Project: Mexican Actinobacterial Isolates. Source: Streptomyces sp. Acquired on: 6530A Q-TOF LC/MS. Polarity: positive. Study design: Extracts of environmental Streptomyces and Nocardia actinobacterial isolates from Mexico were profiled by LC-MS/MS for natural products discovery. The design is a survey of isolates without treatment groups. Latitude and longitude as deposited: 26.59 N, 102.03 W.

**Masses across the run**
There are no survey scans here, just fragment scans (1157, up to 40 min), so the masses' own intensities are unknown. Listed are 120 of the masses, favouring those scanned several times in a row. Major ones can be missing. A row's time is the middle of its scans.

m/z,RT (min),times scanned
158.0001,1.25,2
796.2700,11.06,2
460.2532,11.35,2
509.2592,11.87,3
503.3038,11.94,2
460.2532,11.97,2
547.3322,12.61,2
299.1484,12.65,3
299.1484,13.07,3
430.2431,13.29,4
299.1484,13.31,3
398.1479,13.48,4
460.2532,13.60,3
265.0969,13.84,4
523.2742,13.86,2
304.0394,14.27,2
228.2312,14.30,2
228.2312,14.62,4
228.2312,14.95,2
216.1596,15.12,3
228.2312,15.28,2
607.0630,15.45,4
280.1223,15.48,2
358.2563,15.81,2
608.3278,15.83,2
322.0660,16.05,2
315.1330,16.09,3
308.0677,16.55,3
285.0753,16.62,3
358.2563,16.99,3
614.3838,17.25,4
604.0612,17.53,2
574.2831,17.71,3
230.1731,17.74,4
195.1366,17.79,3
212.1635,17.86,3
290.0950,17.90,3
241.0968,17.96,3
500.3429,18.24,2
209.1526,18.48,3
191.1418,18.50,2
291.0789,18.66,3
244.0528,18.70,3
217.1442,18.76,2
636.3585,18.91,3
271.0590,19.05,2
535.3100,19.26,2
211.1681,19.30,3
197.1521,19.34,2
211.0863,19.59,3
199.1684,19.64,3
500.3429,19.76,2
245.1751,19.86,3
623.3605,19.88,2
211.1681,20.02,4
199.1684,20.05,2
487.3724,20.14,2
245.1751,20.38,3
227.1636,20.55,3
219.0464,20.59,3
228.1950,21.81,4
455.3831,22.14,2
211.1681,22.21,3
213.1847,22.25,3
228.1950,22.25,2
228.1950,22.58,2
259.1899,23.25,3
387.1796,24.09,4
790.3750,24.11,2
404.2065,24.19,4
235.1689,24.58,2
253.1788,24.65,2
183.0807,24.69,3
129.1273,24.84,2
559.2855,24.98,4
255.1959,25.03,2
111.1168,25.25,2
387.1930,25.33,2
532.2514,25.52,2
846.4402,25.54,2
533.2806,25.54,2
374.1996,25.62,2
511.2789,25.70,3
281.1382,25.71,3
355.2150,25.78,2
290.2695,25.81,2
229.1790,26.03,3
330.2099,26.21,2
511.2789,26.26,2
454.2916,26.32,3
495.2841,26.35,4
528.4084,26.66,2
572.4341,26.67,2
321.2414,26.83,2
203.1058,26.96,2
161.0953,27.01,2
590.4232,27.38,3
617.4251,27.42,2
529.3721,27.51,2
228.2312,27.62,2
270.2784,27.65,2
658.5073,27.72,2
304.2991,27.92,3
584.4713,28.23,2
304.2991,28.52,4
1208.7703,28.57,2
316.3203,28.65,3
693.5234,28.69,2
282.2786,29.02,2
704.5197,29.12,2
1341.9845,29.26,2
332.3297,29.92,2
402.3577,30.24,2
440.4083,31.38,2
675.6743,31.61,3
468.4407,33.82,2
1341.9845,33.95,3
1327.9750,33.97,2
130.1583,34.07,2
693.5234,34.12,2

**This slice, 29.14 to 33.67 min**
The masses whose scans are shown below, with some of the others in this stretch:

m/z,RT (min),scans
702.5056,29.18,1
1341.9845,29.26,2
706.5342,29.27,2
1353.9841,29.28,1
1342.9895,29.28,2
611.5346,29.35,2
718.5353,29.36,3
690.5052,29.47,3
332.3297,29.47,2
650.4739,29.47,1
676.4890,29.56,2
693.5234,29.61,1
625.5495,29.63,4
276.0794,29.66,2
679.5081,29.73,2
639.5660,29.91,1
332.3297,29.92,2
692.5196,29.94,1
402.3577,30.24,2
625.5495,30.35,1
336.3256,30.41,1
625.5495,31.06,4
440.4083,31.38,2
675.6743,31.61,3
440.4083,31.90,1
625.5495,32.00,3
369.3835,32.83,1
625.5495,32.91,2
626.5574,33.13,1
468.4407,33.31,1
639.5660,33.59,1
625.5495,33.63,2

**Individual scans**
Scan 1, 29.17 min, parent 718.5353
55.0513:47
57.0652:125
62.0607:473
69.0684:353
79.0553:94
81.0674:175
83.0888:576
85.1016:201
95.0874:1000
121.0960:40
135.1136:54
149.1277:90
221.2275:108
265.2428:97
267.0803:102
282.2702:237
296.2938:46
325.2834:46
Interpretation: Ion formula probably C39H77NO8P+. Much of the strong signal is not assigned to this ion.

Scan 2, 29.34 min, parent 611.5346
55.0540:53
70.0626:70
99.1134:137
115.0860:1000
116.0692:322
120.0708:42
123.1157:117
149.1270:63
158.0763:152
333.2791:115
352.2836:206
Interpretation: [M+H]+ of C36H70N2O5; probably NAOrn 15:0/16:0, CCCCCCCCCCCCCCC(=O)OC(CCCCCCCC)CCCCCCC(=O)NC(CCCN)C(=O)O or a near isomer. Likely class: Carboxylic acids and derivatives.
Annotated peaks: 55.0540: C4H7+; 115.0860: C5H11N2O+; 116.0692: C5H10NO2+; 123.1157: C9H15+; 149.1270: C6H17N2O2+; 333.2791: C22H37O2+; 352.2836: C21H38NO3+

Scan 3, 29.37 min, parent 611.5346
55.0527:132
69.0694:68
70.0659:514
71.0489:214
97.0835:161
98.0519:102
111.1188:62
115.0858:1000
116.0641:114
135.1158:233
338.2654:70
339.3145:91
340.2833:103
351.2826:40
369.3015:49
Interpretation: Likely formula C36H70N2O5 ([M+H]+, ion C36H71N2O5+). Likely class: Carboxylic acids and derivatives. This scan alone may not settle the call.
Structure candidates for C36H70N2O5 [M+H]+, most likely first: CCCCCCCCCCCCCCCC(=O)OC(CCCCCCC)CCCCCCC(=O)NC(CCCN)C(=O)O (8%); CCCCCCCCCCCCCCCC(=O)OC(CCCCCCCCCCCC)CC(=O)NC(CCCN)C(=O)O (in silico) (6%); not listed (86%)
Annotated peaks: 55.0527: C4H7+; 69.0694: C5H9+; 70.0659: C4H8N+; 71.0489: C4H7O+; 115.0858: C5H11N2O+; 135.1158: C10H15+; 338.2654: C20H36NO3+; 340.2833: C20H38NO3+; 369.3015: C22H41O4+

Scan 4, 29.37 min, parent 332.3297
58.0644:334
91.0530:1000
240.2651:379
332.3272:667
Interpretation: Tentatively Benzyl-dimethyl-tetradecylammonium, CCCCCCCCCCCCCC[N+](C)(C)Cc1ccccc1 or a related isomer (C23H42N, [M]+). Likely class: Benzene and substituted derivatives.
Annotated peaks: 58.0644: C3H8N+; 91.0530: C7H7+; 332.3272: precursor

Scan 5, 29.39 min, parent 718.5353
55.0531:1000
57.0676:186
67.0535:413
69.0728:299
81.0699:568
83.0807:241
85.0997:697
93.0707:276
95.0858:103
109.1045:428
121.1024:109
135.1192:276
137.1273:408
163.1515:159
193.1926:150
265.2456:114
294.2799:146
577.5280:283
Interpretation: Likely formula C39H76NO8P ([M+H]+, ion C39H77NO8P+).
Annotated peaks: 55.0531: C4H7+; 67.0535: C5H7+; 81.0699: C6H9+; 85.0997: C6H13+; 93.0707: C7H9+; 95.0858: C7H11+; 121.1024: C9H13+; 193.1926: C14H25+; 294.2799: C19H36NO+; 577.5280: C34H74O4P+

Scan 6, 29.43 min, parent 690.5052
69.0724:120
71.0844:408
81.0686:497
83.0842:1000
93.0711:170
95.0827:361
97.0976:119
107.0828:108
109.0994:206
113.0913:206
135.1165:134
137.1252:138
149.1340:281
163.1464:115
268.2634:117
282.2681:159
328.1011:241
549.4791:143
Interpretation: Likely formula C37H72NO8P ([M+H]+, ion C37H73NO8P+). Likely class: Glycerophospholipids.
Annotated peaks: 71.0844: C5H11+; 81.0686: C6H9+; 83.0842: C6H11+; 93.0711: C7H9+; 109.0994: C8H13+; 135.1165: C10H15+; 149.1340: C11H17+; 163.1464: C12H19+; 268.2634: C17H34NO+

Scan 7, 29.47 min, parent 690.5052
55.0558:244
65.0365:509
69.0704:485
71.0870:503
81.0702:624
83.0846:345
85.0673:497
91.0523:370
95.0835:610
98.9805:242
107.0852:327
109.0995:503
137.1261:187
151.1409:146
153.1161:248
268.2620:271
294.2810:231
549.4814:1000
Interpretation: phosphatidylethanolamine; PE 32:1; C37H72NO8P; [M+H]+.
Annotated peaks: 55.0558: C4H7+; 69.0704: C5H9+; 71.0870: C5H11+; 81.0702: C6H9+; 83.0846: C6H11+; 91.0523: C7H7+; 95.0835: C7H11+; 107.0852: C8H11+; 109.0995: C8H13+; 268.2620: C17H34NO+; 294.2810: C19H36NO+

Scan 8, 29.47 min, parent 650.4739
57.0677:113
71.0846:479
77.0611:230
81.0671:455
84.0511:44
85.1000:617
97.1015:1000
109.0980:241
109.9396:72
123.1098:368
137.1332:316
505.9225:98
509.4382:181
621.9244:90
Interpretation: Ion formula probably C34H69NO8P+. Likely class: Glycerophospholipids.
Annotated peaks: 71.0846: C5H11+; 77.0611: C3H9O2+; 85.1000: C6H13+; 97.1015: C7H13+; 137.1332: C10H17+

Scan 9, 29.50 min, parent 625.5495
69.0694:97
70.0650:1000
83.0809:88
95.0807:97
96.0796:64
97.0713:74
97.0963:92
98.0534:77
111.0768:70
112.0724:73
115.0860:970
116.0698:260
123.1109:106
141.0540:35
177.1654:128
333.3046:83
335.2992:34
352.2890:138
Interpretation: Likely formula C37H72N2O5 ([M+H]+, ion C37H73N2O5+). Likely class: Carboxylic acids and derivatives.
Structure candidates for C37H72N2O5 [M+H]+, most likely first: Ornithine-containing lipid, CC(C)CCCCCCCCCCCC(=O)OC(CCCCCCCCCCCC(C)C)CC(=O)NC(CCCN)C(=O)O (13%); 5-amino-2-(9-decanoyloxydocosanoylamino)pentanoic acid, CCCCCCCCCCCCCC(CCCCCCCC(=O)NC(CCCN)C(=O)O)OC(=O)CCCCCCCCC (3%); CCCCCCCCCCCCCCCC(=O)OC(CCCCCCCC)CCCCCCC(=O)NC(CCCN)C(=O)O (3%); not listed (81%)
Annotated peaks: 69.0694: C5H9+; 70.0650: C4H8N+; 96.0796: C6H10N+; 115.0860: C5H11N2O+; 116.0698: C5H10NO2+; 177.1654: C13H21+

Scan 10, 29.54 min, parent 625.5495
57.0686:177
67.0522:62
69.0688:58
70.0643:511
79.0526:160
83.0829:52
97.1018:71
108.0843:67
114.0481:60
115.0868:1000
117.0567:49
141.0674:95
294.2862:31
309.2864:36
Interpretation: Likely formula C37H72N2O5 ([M+H]+, ion C37H73N2O5+). Likely class: Carboxylic acids and derivatives.
Structure candidates for C37H72N2O5 [M+H]+, most likely first: Ornithine-containing lipid, CC(C)CCCCCCCCCCCC(=O)OC(CCCCCCCCCCCC(C)C)CC(=O)NC(CCCN)C(=O)O (13%); 5-amino-2-(9-decanoyloxydocosanoylamino)pentanoic acid, CCCCCCCCCCCCCC(CCCCCCCC(=O)NC(CCCN)C(=O)O)OC(=O)CCCCCCCCC (3%); CCCCCCCCCCCCCCCC(=O)OC(CCCCCCCC)CCCCCCC(=O)NC(CCCN)C(=O)O (3%); not listed (81%)
Annotated peaks: 57.0686: C4H9+; 67.0522: C5H7+; 69.0688: C5H9+; 70.0643: C4H8N+; 79.0526: C6H7+; 97.1018: C7H13+; 115.0868: C5H11N2O+; 141.0674: C6H9N2O2+

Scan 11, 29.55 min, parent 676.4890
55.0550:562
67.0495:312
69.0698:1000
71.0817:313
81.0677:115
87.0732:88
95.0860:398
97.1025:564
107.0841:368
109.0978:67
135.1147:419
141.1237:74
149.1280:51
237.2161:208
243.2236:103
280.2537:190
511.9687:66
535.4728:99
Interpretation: Ion formula probably C36H71NO8P+. Likely class: Glycerophospholipids.
Annotated peaks: 55.0550: C4H7+; 69.0698: C5H9+; 95.0860: C7H11+; 97.1025: C7H13+; 107.0841: C8H11+; 135.1147: C10H15+; 535.4728: C34H63O4+

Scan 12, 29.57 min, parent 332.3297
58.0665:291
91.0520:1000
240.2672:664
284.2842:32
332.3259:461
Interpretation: Ion formula C23H42N+; adduct and structure open. This scan alone may not settle the call.

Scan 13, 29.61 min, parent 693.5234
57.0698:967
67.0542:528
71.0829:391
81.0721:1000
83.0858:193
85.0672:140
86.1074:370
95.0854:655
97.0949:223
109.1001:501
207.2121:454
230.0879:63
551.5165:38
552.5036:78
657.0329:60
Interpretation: Small ions: 83.0858 C6H11+, 57.0698 C4H9+.

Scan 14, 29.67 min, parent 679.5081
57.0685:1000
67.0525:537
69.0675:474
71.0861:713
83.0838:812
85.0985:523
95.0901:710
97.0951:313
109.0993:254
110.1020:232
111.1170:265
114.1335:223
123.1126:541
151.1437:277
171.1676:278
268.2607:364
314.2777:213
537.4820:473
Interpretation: Likely the lipid PE 31:0 (C36H72NO8P, [M+H]+). The selected precursor is its M+1 isotope peak.

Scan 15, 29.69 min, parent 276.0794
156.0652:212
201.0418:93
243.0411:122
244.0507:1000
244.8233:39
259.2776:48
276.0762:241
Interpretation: [M+H]+ of C13H13N3O2S, probably Collismycin A, COc1cc(-c2ccccn2)nc(C=NO)c1SC.
Structure candidates for C13H13N3O2S [M+H]+, most likely first: Collismycin A, COc1cc(-c2ccccn2)nc(C=NO)c1SC (71%); not listed (29%)
Annotated peaks: 244.0507: C12H10N3OS+ (CH4O lost)

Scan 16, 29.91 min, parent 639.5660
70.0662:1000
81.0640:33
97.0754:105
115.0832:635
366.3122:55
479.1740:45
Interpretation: Tentatively 5-amino-2-(7-henicosanoyloxydodecanoylamino)pentanoic acid, CCCCCCCCCCCCCCCCCCCCC(=O)OC(CCCCC)CCCCCC(=O)NC(CCCN)C(=O)O or a related isomer (C38H74N2O5, [M+H]+). Likely class: Carboxylic acids and derivatives.
Annotated peaks: 70.0662: C4H8N+; 97.0754: C5H9N2+

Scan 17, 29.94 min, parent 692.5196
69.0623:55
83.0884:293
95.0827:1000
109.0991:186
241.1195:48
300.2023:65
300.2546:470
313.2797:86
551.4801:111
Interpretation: Ion formula probably C37H75NO8P+. Much of the strong signal is not assigned to this ion.

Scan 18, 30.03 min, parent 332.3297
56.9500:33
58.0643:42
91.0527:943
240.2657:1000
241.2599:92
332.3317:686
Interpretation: Ranked ion formulas (unconfirmed): C23H42N+ 0.77. Assuming C23H42N+: peaks explained: 240.2657 C16H34N+, 91.0527 C7H7+, 58.0643 C3H8N+.

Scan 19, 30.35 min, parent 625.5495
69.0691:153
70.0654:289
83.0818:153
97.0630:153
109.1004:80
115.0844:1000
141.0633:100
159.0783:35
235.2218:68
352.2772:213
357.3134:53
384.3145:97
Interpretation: Ion formula C37H73N2O5+; adduct and structure open. This scan alone may not settle the call.

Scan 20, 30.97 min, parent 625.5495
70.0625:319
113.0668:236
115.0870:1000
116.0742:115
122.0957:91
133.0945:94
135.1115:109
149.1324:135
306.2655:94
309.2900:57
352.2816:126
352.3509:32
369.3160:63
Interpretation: Likely formula C37H72N2O5 ([M+H]+, ion C37H73N2O5+). Likely class: Carboxylic acids and derivatives.
Structure candidates for C37H72N2O5 [M+H]+, most likely first: CCCCCCCCCCCCCCCC(=O)OC(CCCCCCCCCCCCC)CC(=O)NC(CCCN)C(=O)O (16%); CCCCCCCCCCCCCCCC(=O)OC(CCCCCCCC)CCCCCCC(=O)NC(CCCN)C(=O)O (12%); not listed (72%)
Annotated peaks: 115.0870: C5H11N2O+; 122.0957: C8H12N+; 135.1115: C5H15N2O2+; 149.1324: C11H17+; 306.2655: C16H36NO4+; 309.2900: C19H37N2O+; 352.2816: C21H38NO3+

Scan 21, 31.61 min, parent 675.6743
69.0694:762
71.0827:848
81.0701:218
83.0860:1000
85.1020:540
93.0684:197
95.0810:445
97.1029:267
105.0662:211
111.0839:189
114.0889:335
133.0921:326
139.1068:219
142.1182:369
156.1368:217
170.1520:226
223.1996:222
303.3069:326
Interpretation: Ion formula probably C44H87N2O2+. This scan alone may not settle the call.
Annotated peaks: 69.0694: C5H9+; 81.0701: C6H9+; 83.0860: C6H11+; 85.1020: C6H13+; 93.0684: C7H9+; 97.1029: C7H13+; 105.0662: C3H9N2O2+; 156.1368: C9H18NO+; 170.1520: C10H20NO+; 303.3069: C22H39+

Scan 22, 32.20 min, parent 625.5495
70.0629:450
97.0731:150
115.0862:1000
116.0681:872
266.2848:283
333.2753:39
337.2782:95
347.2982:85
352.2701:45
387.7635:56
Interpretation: Ion formula probably C37H73N2O5+. This scan alone may not settle the call.

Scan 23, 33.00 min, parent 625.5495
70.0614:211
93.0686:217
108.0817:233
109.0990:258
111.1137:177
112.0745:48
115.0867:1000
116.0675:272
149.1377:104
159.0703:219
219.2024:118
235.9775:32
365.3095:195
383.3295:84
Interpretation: Likely formula C37H72N2O5 ([M+H]+, ion C37H73N2O5+).

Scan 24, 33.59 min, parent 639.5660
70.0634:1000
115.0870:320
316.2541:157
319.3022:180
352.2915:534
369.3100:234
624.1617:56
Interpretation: Likely formula C38H74N2O5 ([M+H]+, ion C38H75N2O5+). Likely class: Carboxylic acids and derivatives. This scan alone may not settle the call.
Structure candidates for C38H74N2O5 [M+H]+, most likely first: CCCCCCCCCCCCCCCCC(=O)OC(CCCCCCCCCCCCC)CC(=O)NC(CCCN)C(=O)O (in silico) (7%); CCCCCCCCCCCCCCCCC(=O)OC(CCCCCCCC)CCCCCCC(=O)NC(CCCN)C(=O)O (3%); not listed (90%)
Annotated peaks: 70.0634: C4H8N+; 115.0870: C5H11N2O+; 319.3022: C22H39O+; 369.3100: C21H41N2O3+

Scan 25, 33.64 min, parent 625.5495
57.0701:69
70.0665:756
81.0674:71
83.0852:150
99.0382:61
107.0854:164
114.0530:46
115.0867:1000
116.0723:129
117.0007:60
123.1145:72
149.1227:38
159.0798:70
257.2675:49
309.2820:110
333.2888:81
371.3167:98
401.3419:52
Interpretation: Likely formula C37H72N2O5 ([M+H]+, ion C37H73N2O5+). Likely class: Carboxylic acids and derivatives.
Structure candidates for C37H72N2O5 [M+H]+, most likely first: Ornithine-containing lipid, CC(C)CCCCCCCCCCCC(=O)OC(CCCCCCCCCCCC(C)C)CC(=O)NC(CCCN)C(=O)O (13%); 5-amino-2-(9-decanoyloxydocosanoylamino)pentanoic acid, CCCCCCCCCCCCCC(CCCCCCCC(=O)NC(CCCN)C(=O)O)OC(=O)CCCCCCCCC (3%); CCCCCCCCCCCCCCCC(=O)OC(CCCCCCCC)CCCCCCC(=O)NC(CCCN)C(=O)O (3%); not listed (81%)
Annotated peaks: 57.0701: C4H9+; 70.0665: C4H8N+; 83.0852: C6H11+; 107.0854: C8H11+; 114.0530: C5H8NO2+; 115.0867: C5H11N2O+; 159.0798: C11H11O+; 333.2888: C21H37N2O+; 371.3167: C22H43O4+

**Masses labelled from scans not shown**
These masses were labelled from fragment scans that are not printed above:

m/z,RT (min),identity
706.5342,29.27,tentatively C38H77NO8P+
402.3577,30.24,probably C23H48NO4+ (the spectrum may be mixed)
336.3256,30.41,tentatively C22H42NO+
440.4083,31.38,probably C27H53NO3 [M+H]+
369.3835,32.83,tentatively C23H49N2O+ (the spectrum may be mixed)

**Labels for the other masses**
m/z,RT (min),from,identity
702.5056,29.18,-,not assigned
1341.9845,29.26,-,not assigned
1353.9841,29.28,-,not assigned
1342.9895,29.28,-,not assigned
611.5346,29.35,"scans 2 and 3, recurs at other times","likely NAOrn 15:0/16:0 or an isomer, C36H70N2O5 [M+H]+ (perhaps background, or a peak's tail)"
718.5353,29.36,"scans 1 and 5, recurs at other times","probably C39H76NO8P [M+H]+ (perhaps background, or a peak's tail)"
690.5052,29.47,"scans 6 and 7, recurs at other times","PE 32:1, C37H72NO8P [M+H]+ (perhaps background, or a peak's tail)"
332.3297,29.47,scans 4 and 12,"tentatively Benzyl-dimethyl-tetradecylammonium or an isomer, C23H42N [M]+, usually a lab contaminant"
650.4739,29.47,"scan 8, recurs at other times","tentatively C34H69NO8P+ (perhaps background, or a peak's tail)"
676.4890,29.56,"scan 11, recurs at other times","tentatively C36H71NO8P+ (perhaps background, or a peak's tail)"
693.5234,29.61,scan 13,not assigned
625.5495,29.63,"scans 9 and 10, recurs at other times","probably C37H72N2O5 [M+H]+ (perhaps background, or a peak's tail)"
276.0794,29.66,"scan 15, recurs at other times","likely Collismycin A, C13H13N3O2S [M+H]+ (perhaps background, or a peak's tail)"
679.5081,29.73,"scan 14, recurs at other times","perhaps an isotope peak of C36H73NO8P+ (perhaps background, or a peak's tail)"
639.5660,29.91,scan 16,"tentatively 5-amino-2-(7-henicosanoyloxydodecanoylamino)pentanoic acid or an isomer, C38H74N2O5 [M+H]+"
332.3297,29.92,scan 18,not assigned
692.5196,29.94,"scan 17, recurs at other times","tentatively C37H75NO8P+ (the spectrum may be mixed) (perhaps background, or a peak's tail)"
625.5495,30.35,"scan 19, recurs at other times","probably C37H73N2O5+ (perhaps background, or a peak's tail)"
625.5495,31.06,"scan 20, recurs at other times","probably C37H72N2O5 [M+H]+ (perhaps background, or a peak's tail)"
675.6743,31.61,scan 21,tentatively C44H87N2O2+
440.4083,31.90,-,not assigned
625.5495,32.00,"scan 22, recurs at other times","tentatively C37H73N2O5+ (perhaps background, or a peak's tail)"
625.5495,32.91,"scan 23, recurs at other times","probably C37H72N2O5 [M+H]+ (perhaps background, or a peak's tail)"
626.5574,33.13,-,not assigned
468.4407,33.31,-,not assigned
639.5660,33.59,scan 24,probably C38H74N2O5 [M+H]+
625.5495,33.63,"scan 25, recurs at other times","probably C37H72N2O5 [M+H]+ (perhaps background, or a peak's tail)"